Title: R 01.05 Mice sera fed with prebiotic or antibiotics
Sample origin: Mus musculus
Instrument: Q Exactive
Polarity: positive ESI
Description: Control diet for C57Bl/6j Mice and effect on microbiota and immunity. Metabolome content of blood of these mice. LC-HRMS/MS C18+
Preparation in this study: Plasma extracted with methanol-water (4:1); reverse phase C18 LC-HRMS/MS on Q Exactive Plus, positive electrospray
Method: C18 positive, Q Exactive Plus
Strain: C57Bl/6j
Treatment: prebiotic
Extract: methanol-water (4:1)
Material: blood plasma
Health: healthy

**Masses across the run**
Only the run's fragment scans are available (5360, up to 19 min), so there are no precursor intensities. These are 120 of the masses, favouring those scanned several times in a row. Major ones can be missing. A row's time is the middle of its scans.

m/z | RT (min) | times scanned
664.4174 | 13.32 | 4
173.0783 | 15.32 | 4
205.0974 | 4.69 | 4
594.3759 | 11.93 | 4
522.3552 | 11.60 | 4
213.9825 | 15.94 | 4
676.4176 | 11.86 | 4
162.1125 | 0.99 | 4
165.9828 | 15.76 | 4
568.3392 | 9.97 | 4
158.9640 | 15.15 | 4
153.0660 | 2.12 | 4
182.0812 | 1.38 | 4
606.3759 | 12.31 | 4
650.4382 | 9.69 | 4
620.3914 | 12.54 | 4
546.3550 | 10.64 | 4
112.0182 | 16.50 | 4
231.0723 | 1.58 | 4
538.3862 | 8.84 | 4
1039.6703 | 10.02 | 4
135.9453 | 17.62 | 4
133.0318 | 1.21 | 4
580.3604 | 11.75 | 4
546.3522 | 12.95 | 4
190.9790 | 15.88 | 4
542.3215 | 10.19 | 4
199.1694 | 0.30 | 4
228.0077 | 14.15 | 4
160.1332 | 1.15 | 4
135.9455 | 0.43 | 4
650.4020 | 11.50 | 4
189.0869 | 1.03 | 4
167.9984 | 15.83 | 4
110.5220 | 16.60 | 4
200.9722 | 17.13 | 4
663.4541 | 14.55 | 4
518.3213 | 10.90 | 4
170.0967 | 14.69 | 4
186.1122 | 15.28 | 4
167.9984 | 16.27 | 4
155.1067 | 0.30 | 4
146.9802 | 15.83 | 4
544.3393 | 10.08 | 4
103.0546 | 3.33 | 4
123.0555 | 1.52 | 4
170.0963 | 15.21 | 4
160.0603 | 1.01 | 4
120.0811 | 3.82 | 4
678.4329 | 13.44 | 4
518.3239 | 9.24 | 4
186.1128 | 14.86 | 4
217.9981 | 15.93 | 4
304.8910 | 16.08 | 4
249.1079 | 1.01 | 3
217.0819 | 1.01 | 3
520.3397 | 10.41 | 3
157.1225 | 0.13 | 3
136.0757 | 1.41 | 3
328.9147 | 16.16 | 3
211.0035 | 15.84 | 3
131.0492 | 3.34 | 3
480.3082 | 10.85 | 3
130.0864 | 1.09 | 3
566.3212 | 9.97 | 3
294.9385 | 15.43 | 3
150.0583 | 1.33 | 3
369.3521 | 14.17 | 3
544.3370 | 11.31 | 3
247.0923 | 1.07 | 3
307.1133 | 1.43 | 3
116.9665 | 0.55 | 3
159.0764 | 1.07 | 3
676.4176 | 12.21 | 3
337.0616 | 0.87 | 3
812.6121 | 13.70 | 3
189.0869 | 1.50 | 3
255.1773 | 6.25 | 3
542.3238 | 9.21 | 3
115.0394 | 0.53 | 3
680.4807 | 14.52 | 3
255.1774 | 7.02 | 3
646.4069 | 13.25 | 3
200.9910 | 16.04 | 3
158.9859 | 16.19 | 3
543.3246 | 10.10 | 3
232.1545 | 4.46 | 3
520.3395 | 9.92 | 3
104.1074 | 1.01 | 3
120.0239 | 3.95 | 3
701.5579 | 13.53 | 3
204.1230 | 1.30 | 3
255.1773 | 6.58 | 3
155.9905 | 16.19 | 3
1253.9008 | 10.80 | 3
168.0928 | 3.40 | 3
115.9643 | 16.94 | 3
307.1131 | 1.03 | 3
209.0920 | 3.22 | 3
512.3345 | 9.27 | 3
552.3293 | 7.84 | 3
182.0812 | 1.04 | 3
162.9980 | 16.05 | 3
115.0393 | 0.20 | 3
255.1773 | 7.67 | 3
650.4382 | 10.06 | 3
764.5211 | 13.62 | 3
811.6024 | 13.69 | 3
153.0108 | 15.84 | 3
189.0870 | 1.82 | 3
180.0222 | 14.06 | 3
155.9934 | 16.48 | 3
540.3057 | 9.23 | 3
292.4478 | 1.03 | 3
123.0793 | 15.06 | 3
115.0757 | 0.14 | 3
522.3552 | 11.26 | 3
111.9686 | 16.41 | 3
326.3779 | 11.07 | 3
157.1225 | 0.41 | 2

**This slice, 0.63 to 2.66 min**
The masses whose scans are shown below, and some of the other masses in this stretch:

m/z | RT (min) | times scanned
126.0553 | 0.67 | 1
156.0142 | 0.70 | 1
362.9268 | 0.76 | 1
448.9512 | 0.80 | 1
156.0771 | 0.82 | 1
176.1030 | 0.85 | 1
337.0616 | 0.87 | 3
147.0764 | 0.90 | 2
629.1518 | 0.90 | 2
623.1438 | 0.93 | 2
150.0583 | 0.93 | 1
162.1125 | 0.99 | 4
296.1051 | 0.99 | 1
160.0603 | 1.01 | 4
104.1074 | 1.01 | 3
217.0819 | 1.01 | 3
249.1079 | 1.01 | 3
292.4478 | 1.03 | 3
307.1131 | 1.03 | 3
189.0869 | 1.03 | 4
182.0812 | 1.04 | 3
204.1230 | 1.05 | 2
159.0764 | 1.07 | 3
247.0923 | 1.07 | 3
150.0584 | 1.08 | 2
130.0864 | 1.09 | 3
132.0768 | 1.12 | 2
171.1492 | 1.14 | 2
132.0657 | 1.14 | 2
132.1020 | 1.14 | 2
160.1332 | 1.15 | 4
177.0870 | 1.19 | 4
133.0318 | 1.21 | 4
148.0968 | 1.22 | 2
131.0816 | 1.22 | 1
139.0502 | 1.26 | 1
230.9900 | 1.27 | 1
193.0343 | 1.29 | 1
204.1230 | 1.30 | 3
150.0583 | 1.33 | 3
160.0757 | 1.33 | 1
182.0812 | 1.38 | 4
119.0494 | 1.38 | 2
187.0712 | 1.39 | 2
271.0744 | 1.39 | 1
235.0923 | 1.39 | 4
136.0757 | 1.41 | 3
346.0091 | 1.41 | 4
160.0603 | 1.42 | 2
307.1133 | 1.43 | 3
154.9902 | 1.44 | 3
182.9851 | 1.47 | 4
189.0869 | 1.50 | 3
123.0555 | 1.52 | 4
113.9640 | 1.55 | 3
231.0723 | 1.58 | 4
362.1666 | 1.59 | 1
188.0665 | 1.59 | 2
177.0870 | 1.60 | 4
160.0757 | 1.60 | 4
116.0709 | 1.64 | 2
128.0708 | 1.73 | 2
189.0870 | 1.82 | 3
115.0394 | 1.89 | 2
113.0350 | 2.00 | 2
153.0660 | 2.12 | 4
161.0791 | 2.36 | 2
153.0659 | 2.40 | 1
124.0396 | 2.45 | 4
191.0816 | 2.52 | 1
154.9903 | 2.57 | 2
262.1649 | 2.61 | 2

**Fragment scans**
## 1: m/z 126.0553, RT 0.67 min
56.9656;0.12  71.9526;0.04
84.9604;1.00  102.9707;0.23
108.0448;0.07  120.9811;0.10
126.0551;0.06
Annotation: Ion formula C6H8NO2+; adduct and structure open. Some main peaks are unassigned, so the spectrum may be mixed.

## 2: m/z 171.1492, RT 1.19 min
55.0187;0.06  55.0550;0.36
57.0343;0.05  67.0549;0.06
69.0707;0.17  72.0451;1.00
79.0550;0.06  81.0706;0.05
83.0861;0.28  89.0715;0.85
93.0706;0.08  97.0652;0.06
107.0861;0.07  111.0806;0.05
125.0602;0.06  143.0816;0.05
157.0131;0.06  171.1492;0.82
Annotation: Likely formula C9H18N2O ([M+H]+, ion C9H19N2O+). (p = 0.89).
Ranked candidates for C9H18N2O [M+H]+: 3-Cyclohexyl-1,1-dimethylurea, CN(C)C(=O)NC1CCCCC1, p=0.36 | none of these, p=0.64
Peak formulas, by exact mass: 171.1492 C9H19N2O+ precursor | 111.0806 C7H11O+ (loss of C2H8N2) | 107.0861 C8H11+ | 97.0652 C6H9O+ (loss of C3H10N2) | 93.0706 C7H9+ | 89.0715 C3H9N2O+ (loss of C6H10) | 83.0861 C6H11+ (loss of C3H8N2O) | 81.0706 C6H9+ (loss of C3H10N2O) | 79.0550 C6H7+ | 72.0451 C3H6NO+ (loss of C6H13N) | 69.0707 C5H9+ | 67.0549 C5H7+ | 57.0343 C3H5O+ | 55.0550 C4H7+ | 55.0187 C3H3O+

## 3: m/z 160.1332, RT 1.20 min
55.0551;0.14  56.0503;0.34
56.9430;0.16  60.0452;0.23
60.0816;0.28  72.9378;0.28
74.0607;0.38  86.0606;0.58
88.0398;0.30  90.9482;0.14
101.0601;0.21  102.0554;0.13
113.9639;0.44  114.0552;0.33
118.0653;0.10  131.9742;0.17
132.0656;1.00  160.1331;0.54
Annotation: Ion formula C8H18NO2+; adduct and structure open.

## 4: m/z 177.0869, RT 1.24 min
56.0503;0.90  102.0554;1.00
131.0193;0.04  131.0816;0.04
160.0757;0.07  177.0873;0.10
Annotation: [M+H]+ of C6H12N2O4, probably Ethylenediaminediacetic acid, O=C(O)CNCCNCC(=O)O. (p = 0.71). Class: Carboxylic acids and derivatives.
Ranked candidates for C6H12N2O4 [M+H]+: Ethylenediaminediacetic acid, O=C(O)CNCCNCC(=O)O, p=0.71 | 2-[2-aminoethyl(carboxymethyl)amino]acetic acid, NCCN(CC(=O)O)CC(=O)O, p=0.11 | none of these, p=0.18
Peak formulas, by exact mass: 177.0873 C6H13N2O4+ precursor | 131.0816 C5H11N2O2+ (loss of CH2O2) | 102.0554 C4H8NO2+ (loss of C2H5NO2) | 56.0503 C3H6N+

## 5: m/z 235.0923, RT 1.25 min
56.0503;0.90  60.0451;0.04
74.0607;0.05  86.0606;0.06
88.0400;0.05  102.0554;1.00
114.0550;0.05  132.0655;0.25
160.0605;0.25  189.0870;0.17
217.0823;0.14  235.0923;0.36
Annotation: [M+H]+ of C8H14N2O6, probably Ethylenediaminetriacetic acid, O=C(O)CNCCN(CC(=O)O)CC(=O)O. (p = 0.71). Class: Carboxylic acids and derivatives.
Ranked candidates for C8H14N2O6 [M+H]+: Ethylenediaminetriacetic acid, O=C(O)CNCCN(CC(=O)O)CC(=O)O, p=0.71 | none of these, p=0.29
Peak formulas, by exact mass: 235.0923 C8H15N2O6+ precursor | 217.0823 C8H13N2O5+ (loss of H2O) | 189.0870 C7H13N2O4+ (loss of CH2O2) | 160.0605 C6H10NO4+ (loss of C2H5NO2) | 132.0655 C5H10NO3+ | 114.0550 C5H8NO2+ | 102.0554 C4H8NO2+ | 88.0400 C3H6NO2+ | 86.0606 C4H8NO+ | 74.0607 C3H8NO+ | 56.0503 C3H6N+

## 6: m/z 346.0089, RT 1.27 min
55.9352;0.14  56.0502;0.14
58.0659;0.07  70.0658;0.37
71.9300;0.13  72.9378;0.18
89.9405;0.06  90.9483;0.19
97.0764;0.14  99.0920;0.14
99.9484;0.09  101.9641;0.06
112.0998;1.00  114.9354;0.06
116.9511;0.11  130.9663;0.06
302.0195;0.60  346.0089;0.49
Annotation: Likely iron adduct ion: FeC10H14N2O8+. (p = 0.67)

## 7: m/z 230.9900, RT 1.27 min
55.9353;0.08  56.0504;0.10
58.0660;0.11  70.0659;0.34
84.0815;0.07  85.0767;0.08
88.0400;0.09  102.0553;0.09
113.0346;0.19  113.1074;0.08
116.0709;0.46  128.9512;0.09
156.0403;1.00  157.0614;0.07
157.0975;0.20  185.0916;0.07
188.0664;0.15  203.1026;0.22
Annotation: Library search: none. No formula scored well.

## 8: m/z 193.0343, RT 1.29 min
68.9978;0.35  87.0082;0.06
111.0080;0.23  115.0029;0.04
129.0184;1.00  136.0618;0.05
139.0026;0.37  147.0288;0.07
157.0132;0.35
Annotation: [M+H]+ of Citric acid (C6H8O7); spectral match. O=C(O)CC(O)(CC(=O)O)C(=O)O. Belongs to Organic acids and derivatives > Carboxylic acids and derivatives.
Peak formulas, by exact mass: 157.0132 C6H5O5+ (loss of 2 H2O) | 147.0288 C5H7O5+ (loss of CH2O2) | 129.0184 C5H5O4+ (loss of CH2O2 + H2O) | 115.0029 C4H3O4+ (loss of C2H6O3) | 111.0080 C5H3O3+ | 87.0082 C3H3O3+ | 68.9978 C3HO2+

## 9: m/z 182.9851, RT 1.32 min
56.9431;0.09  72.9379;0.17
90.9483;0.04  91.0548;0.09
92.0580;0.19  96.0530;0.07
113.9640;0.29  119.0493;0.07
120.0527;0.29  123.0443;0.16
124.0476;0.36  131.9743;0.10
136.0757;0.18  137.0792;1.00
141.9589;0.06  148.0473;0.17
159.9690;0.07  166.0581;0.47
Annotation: Likely inorganic or metal-containing ion. This scan alone may not settle the call. (p = 0.78)

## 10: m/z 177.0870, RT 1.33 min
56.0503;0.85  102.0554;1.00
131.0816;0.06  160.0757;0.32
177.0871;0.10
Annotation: Tentatively Ethylenediaminediacetic acid, O=C(O)CNCCNCC(=O)O (C6H12N2O4, [M+H]+). (p = 0.59). Class: Carboxylic acids and derivatives.
Ranked candidates for C6H12N2O4 [M+H]+: Ethylenediaminediacetic acid, O=C(O)CNCCNCC(=O)O, p=0.59 | 2-[2-aminoethyl(carboxymethyl)amino]acetic acid, NCCN(CC(=O)O)CC(=O)O, p=0.11 | none of these, p=0.30
Peak formulas, by exact mass: 177.0871 C6H13N2O4+ precursor | 131.0816 C5H11N2O2+ (loss of CH2O2) | 102.0554 C4H8NO2+ (loss of C2H5NO2) | 56.0503 C3H6N+

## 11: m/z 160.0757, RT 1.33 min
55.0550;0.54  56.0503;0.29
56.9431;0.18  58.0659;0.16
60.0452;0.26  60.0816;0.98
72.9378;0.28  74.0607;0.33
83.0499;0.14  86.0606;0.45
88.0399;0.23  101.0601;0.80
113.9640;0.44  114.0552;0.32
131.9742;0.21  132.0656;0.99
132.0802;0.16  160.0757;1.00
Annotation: Likely formula C10H9NO ([M+H]+, ion C10H10NO+).

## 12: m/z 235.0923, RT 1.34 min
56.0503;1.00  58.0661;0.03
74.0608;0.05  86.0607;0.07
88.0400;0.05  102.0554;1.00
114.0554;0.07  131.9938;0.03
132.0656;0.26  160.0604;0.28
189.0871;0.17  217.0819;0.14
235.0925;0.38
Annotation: [M+H]+ of C8H14N2O6, probably Ethylenediaminetriacetic acid, O=C(O)CNCCN(CC(=O)O)CC(=O)O. (p = 0.70). Class: Carboxylic acids and derivatives.
Ranked candidates for C8H14N2O6 [M+H]+: Ethylenediaminetriacetic acid, O=C(O)CNCCN(CC(=O)O)CC(=O)O, p=0.70 | none of these, p=0.30
Peak formulas, by exact mass: 235.0925 C8H15N2O6+ precursor | 217.0819 C8H13N2O5+ (loss of H2O) | 189.0871 C7H13N2O4+ (loss of CH2O2) | 160.0604 C6H10NO4+ (loss of C2H5NO2) | 132.0656 C5H10NO3+ | 114.0554 C5H8NO2+ | 102.0554 C4H8NO2+ | 88.0400 C3H6NO2+ | 86.0607 C4H8NO+ | 74.0608 C3H8NO+ | 56.0503 C3H6N+

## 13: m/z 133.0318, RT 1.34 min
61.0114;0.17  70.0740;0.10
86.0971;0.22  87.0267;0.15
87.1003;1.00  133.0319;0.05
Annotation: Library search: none. No formula scored well. Neutral losses: CH2O2 to 87.0267.

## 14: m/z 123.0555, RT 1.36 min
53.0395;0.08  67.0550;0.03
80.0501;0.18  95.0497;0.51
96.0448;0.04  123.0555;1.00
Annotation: Ion formula C6H7N2O+; adduct and structure open.

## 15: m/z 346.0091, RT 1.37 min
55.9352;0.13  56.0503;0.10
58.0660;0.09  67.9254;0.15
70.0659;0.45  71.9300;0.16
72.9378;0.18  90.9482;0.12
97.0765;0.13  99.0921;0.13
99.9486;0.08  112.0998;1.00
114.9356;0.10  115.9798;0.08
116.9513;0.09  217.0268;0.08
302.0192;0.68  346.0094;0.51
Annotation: Likely iron adduct ion: FeC10H14N2O8+. (p = 0.67)

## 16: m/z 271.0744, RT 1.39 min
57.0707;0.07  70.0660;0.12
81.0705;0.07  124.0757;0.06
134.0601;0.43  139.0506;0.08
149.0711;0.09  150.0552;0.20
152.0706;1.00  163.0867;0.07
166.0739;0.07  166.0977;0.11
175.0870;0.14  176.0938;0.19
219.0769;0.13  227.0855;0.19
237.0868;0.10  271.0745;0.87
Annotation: Tentatively Cc1ncc(CO)c(C2NC(C(=O)O)CS2)c1O (C11H14N2O4S, [M+H]+). (p = 0.54).
Ranked candidates for C11H14N2O4S [M+H]+: Cc1ncc(CO)c(C2NC(C(=O)O)CS2)c1O, p=0.54 | Cc1ncc(CO)c(C=NC(CS)C(=O)O)c1O (in silico), p=0.07 | none of these, p=0.39
Peak formulas, by exact mass: 271.0745 C11H15N2O4S+ precursor | 227.0855 C10H15N2O2S+ (loss of CO2) | 219.0769 C11H11N2O3+ | 175.0870 C10H11N2O+ (loss of CH4O3S) | 163.0867 C9H11N2O+ | 152.0706 C8H10NO2+ | 150.0552 C8H8NO2+ | 149.0711 C8H9N2O+ | 139.0506 C6H7N2O2+ | 134.0601 C8H8NO+ | 124.0757 C7H10NO+ | 81.0705 C6H9+ | 70.0660 C4H8N+ | 57.0707 C4H9+

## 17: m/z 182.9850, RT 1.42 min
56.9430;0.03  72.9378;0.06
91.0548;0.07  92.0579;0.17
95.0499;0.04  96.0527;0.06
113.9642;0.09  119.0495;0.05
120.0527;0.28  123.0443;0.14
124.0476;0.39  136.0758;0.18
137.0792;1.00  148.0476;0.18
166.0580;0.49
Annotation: Likely inorganic or metal-containing ion. This scan alone may not settle the call. (p = 0.78)

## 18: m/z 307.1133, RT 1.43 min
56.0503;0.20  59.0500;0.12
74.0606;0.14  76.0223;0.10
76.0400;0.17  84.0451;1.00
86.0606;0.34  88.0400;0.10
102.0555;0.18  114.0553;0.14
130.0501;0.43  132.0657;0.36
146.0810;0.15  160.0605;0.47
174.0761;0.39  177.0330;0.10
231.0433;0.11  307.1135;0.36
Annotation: Likely formula C11H18N2O8 ([M+H]+, ion C11H19N2O8+). (p = 0.71).
Ranked candidates for C11H18N2O8 [M+H]+: CC(CN(CC(=O)O)CC(=O)O)N(CC(=O)O)CC(=O)O, p=0.20 | CC(C(=O)O)N(CCN(CC(=O)O)CC(=O)O)CC(=O)O, p=0.04 | none of these, p=0.76
Peak formulas, by exact mass: 307.1135 C11H19N2O8+ precursor | 174.0761 C7H12NO4+ | 160.0605 C6H10NO4+ | 146.0810 C6H12NO3+ | 132.0657 C5H10NO3+ | 130.0501 C5H8NO3+ | 114.0553 C5H8NO2+ | 102.0555 C4H8NO2+ | 88.0400 C3H6NO2+ | 86.0606 C4H8NO+ | 84.0451 C4H6NO+ | 76.0400 C2H6NO2+ | 74.0606 C3H8NO+ | 59.0500 C3H7O+ | 56.0503 C3H6N+

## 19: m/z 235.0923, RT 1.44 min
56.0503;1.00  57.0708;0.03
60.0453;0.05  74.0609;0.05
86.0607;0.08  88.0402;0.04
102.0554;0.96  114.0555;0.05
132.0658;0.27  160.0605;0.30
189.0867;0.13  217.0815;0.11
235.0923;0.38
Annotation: [M+H]+ of C8H14N2O6, probably Ethylenediaminetriacetic acid, O=C(O)CNCCN(CC(=O)O)CC(=O)O. (p = 0.71). Class: Carboxylic acids and derivatives.
Ranked candidates for C8H14N2O6 [M+H]+: Ethylenediaminetriacetic acid, O=C(O)CNCCN(CC(=O)O)CC(=O)O, p=0.71 | none of these, p=0.29
Peak formulas, by exact mass: 235.0923 C8H15N2O6+ precursor | 160.0605 C6H10NO4+ (loss of C2H5NO2) | 132.0658 C5H10NO3+ | 114.0555 C5H8NO2+ | 102.0554 C4H8NO2+ | 86.0607 C4H8NO+ | 74.0609 C3H8NO+ | 60.0453 C2H6NO+ | 56.0503 C3H6N+

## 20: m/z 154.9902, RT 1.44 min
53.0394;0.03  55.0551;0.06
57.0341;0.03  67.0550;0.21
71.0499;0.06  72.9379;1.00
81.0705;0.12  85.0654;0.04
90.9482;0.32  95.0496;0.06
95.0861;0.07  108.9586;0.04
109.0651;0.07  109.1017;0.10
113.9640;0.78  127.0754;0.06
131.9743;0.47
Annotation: Likely iron adduct ion: FeC4H7N2O+. (p = 0.95)

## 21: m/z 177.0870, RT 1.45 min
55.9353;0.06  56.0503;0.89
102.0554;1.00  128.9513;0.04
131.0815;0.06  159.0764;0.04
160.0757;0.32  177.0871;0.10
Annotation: Tentatively Ethylenediaminediacetic acid, O=C(O)CNCCNCC(=O)O (C6H12N2O4, [M+H]+). (p = 0.70). Class: Carboxylic acids and derivatives.
Ranked candidates for C6H12N2O4 [M+H]+: Ethylenediaminediacetic acid, O=C(O)CNCCNCC(=O)O, p=0.70 | 2-[2-aminoethyl(carboxymethyl)amino]acetic acid, NCCN(CC(=O)O)CC(=O)O, p=0.11 | none of these, p=0.19
Peak formulas, by exact mass: 177.0871 C6H13N2O4+ precursor | 131.0815 C5H11N2O2+ (loss of CH2O2) | 102.0554 C4H8NO2+ (loss of C2H5NO2) | 56.0503 C3H6N+

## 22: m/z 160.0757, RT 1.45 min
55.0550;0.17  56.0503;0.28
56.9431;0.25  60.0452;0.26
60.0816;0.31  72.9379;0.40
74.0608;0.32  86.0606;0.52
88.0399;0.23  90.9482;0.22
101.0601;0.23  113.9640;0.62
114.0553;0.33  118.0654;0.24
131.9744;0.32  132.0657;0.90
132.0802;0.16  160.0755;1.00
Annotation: Ion formula probably C10H10NO+. This scan alone may not settle the call.

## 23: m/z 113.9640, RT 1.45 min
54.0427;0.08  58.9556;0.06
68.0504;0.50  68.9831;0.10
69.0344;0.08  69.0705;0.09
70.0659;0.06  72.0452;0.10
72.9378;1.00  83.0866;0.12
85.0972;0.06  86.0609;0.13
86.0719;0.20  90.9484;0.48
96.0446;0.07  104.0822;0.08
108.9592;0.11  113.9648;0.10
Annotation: Likely iron adduct ion: FeC2H4NO+. (p = 0.97)

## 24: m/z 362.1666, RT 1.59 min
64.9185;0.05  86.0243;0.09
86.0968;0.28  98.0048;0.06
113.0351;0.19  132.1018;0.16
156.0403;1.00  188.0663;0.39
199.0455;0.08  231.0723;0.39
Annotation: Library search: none. No formula scored well. By mass alone: 113.0351 C4H5N2O2+, 86.0968 C5H12N+, 86.0243 C3H4NO2+.

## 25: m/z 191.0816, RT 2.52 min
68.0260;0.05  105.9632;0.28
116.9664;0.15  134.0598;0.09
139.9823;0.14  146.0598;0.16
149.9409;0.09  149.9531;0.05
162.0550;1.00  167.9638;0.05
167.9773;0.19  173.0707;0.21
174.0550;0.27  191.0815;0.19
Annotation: Ion formula probably C10H11N2O2+. Another ion of the same compound would help confirm this. (p = 0.84).
Peak formulas, by exact mass: 191.0815 C10H11N2O2+ precursor | 174.0550 C10H8NO2+ (loss of NH3) | 173.0707 C10H9N2O+ (loss of H2O) | 162.0550 C9H8NO2+ (loss of CH3N) | 146.0598 C9H8NO+ (loss of CH3NO) | 134.0598 C8H8NO+ (loss of C2H3NO)

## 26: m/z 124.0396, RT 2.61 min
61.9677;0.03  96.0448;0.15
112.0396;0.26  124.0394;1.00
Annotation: Ion formula probably C6H6NO2+. This scan alone may not settle the call. (p = 0.81).
Ranked candidates for C6H5NO2 [M+H]+: 5-hydroxypyridine-2-carbaldehyde, O=Cc1ccc(O)cn1, p=0.07 | 3-hydroxypyridine-2-carbaldehyde, O=Cc1ncccc1O, p=0.03 | 4-oxo-1H-pyridine-2-carbaldehyde, O=Cc1cc(=O)cc[nH]1, p=0.03 | [1,3]dioxolo[4,5-b]pyridine, c1cnc2c(c1)OCO2, p=0.03 | none of these, p=0.84
Peak formulas, by exact mass: 124.0394 C6H6NO2+ precursor | 96.0448 C5H6NO+ (loss of CO)

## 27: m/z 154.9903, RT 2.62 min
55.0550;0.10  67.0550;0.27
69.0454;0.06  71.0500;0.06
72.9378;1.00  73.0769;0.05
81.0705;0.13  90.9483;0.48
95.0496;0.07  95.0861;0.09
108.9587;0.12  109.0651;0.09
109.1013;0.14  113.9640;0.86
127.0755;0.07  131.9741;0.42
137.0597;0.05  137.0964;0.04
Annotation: Likely iron adduct ion: FeC4H7N2O+. (p = 0.95)

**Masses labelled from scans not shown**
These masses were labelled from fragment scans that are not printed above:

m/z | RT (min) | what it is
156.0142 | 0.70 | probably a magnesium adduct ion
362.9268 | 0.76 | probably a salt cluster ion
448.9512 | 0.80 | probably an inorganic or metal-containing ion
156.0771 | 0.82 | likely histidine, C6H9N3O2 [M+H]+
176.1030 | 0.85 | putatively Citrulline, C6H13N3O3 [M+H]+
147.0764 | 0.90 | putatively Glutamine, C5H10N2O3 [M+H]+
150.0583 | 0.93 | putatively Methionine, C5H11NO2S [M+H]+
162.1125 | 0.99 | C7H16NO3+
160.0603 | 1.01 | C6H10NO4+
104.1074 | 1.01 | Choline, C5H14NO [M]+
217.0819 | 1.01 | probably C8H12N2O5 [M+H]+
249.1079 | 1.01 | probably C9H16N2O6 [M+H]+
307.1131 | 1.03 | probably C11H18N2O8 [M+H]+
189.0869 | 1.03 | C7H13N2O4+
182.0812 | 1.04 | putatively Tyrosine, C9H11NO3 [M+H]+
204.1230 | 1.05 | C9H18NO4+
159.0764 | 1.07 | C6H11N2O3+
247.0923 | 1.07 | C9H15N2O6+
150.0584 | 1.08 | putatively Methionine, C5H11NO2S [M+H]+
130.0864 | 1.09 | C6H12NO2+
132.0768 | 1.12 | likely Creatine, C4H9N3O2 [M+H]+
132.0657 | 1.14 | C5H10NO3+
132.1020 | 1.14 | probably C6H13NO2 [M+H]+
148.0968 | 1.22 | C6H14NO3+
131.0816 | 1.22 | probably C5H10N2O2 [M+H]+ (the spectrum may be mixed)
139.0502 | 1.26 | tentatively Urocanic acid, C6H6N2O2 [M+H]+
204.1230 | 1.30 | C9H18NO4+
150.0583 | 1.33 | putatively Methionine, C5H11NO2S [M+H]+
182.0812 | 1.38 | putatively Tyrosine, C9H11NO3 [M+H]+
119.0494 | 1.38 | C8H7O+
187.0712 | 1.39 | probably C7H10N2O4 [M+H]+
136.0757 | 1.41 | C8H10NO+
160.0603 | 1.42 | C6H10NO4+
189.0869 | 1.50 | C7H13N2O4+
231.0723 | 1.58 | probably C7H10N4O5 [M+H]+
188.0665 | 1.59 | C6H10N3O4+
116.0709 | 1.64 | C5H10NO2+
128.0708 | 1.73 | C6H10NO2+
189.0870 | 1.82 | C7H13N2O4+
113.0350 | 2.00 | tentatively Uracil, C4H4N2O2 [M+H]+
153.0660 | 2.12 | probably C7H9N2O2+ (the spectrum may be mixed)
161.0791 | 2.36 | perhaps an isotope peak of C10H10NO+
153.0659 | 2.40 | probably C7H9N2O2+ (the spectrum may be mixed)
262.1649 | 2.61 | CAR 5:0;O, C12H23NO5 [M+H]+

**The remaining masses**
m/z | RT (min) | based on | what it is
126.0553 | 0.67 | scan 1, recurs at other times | probably C6H8NO2+ (the spectrum may be mixed) (perhaps background, or a peak's tail)
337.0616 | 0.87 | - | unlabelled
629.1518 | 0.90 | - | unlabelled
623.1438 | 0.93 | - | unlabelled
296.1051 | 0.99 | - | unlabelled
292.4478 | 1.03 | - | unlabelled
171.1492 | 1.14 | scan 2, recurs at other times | probably C9H18N2O [M+H]+ (perhaps background, or a peak's tail)
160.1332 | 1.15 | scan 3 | probably C8H18NO2+
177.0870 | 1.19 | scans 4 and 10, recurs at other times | likely Ethylenediaminediacetic acid, C6H12N2O4 [M+H]+ (perhaps background, or a peak's tail)
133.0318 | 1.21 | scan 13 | unlabelled
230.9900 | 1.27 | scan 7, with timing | probably [M+K]+ of the molecule that gives 193.0343 (putatively Citric acid)
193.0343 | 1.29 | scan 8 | putatively Citric acid, C6H8O7 [M+H]+
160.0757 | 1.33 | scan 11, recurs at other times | probably C10H9NO [M+H]+ (perhaps background, or a peak's tail)
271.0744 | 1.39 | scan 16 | tentatively Cc1ncc(CO)c(C2NC(C(=O)O)CS2)c1O, C11H14N2O4S [M+H]+
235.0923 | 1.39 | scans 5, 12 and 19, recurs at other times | likely Ethylenediaminetriacetic acid, C8H14N2O6 [M+H]+ (perhaps background, or a peak's tail)
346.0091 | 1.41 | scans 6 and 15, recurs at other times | probably an iron adduct ion (perhaps background, or a peak's tail)
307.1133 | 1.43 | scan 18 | probably C11H18N2O8 [M+H]+
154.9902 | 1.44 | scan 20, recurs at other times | probably an iron adduct ion (perhaps background, or a peak's tail)
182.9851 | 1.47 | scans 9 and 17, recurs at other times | probably an inorganic or metal-containing ion (perhaps background, or a peak's tail)
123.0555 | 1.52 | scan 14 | probably C6H7N2O+
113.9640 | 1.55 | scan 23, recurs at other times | probably an iron adduct ion (perhaps background, or a peak's tail)
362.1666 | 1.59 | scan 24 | unlabelled
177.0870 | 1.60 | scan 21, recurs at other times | tentatively Ethylenediaminediacetic acid, C6H12N2O4 [M+H]+ (perhaps background, or a peak's tail)
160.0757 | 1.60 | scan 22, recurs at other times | tentatively C10H10NO+ (perhaps background, or a peak's tail)
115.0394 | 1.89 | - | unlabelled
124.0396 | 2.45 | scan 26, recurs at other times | tentatively C6H6NO2+ (perhaps background, or a peak's tail)
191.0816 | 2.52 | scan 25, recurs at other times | tentatively C10H11N2O2+ (perhaps background, or a peak's tail)
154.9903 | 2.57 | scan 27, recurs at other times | probably an iron adduct ion (perhaps background, or a peak's tail)

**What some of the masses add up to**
- At 1.29 min, 2 masses probably come from one molecule, putatively Citric acid (C6H8O7): 193.0343 [M+H]+ and 230.9900 [M+K]+.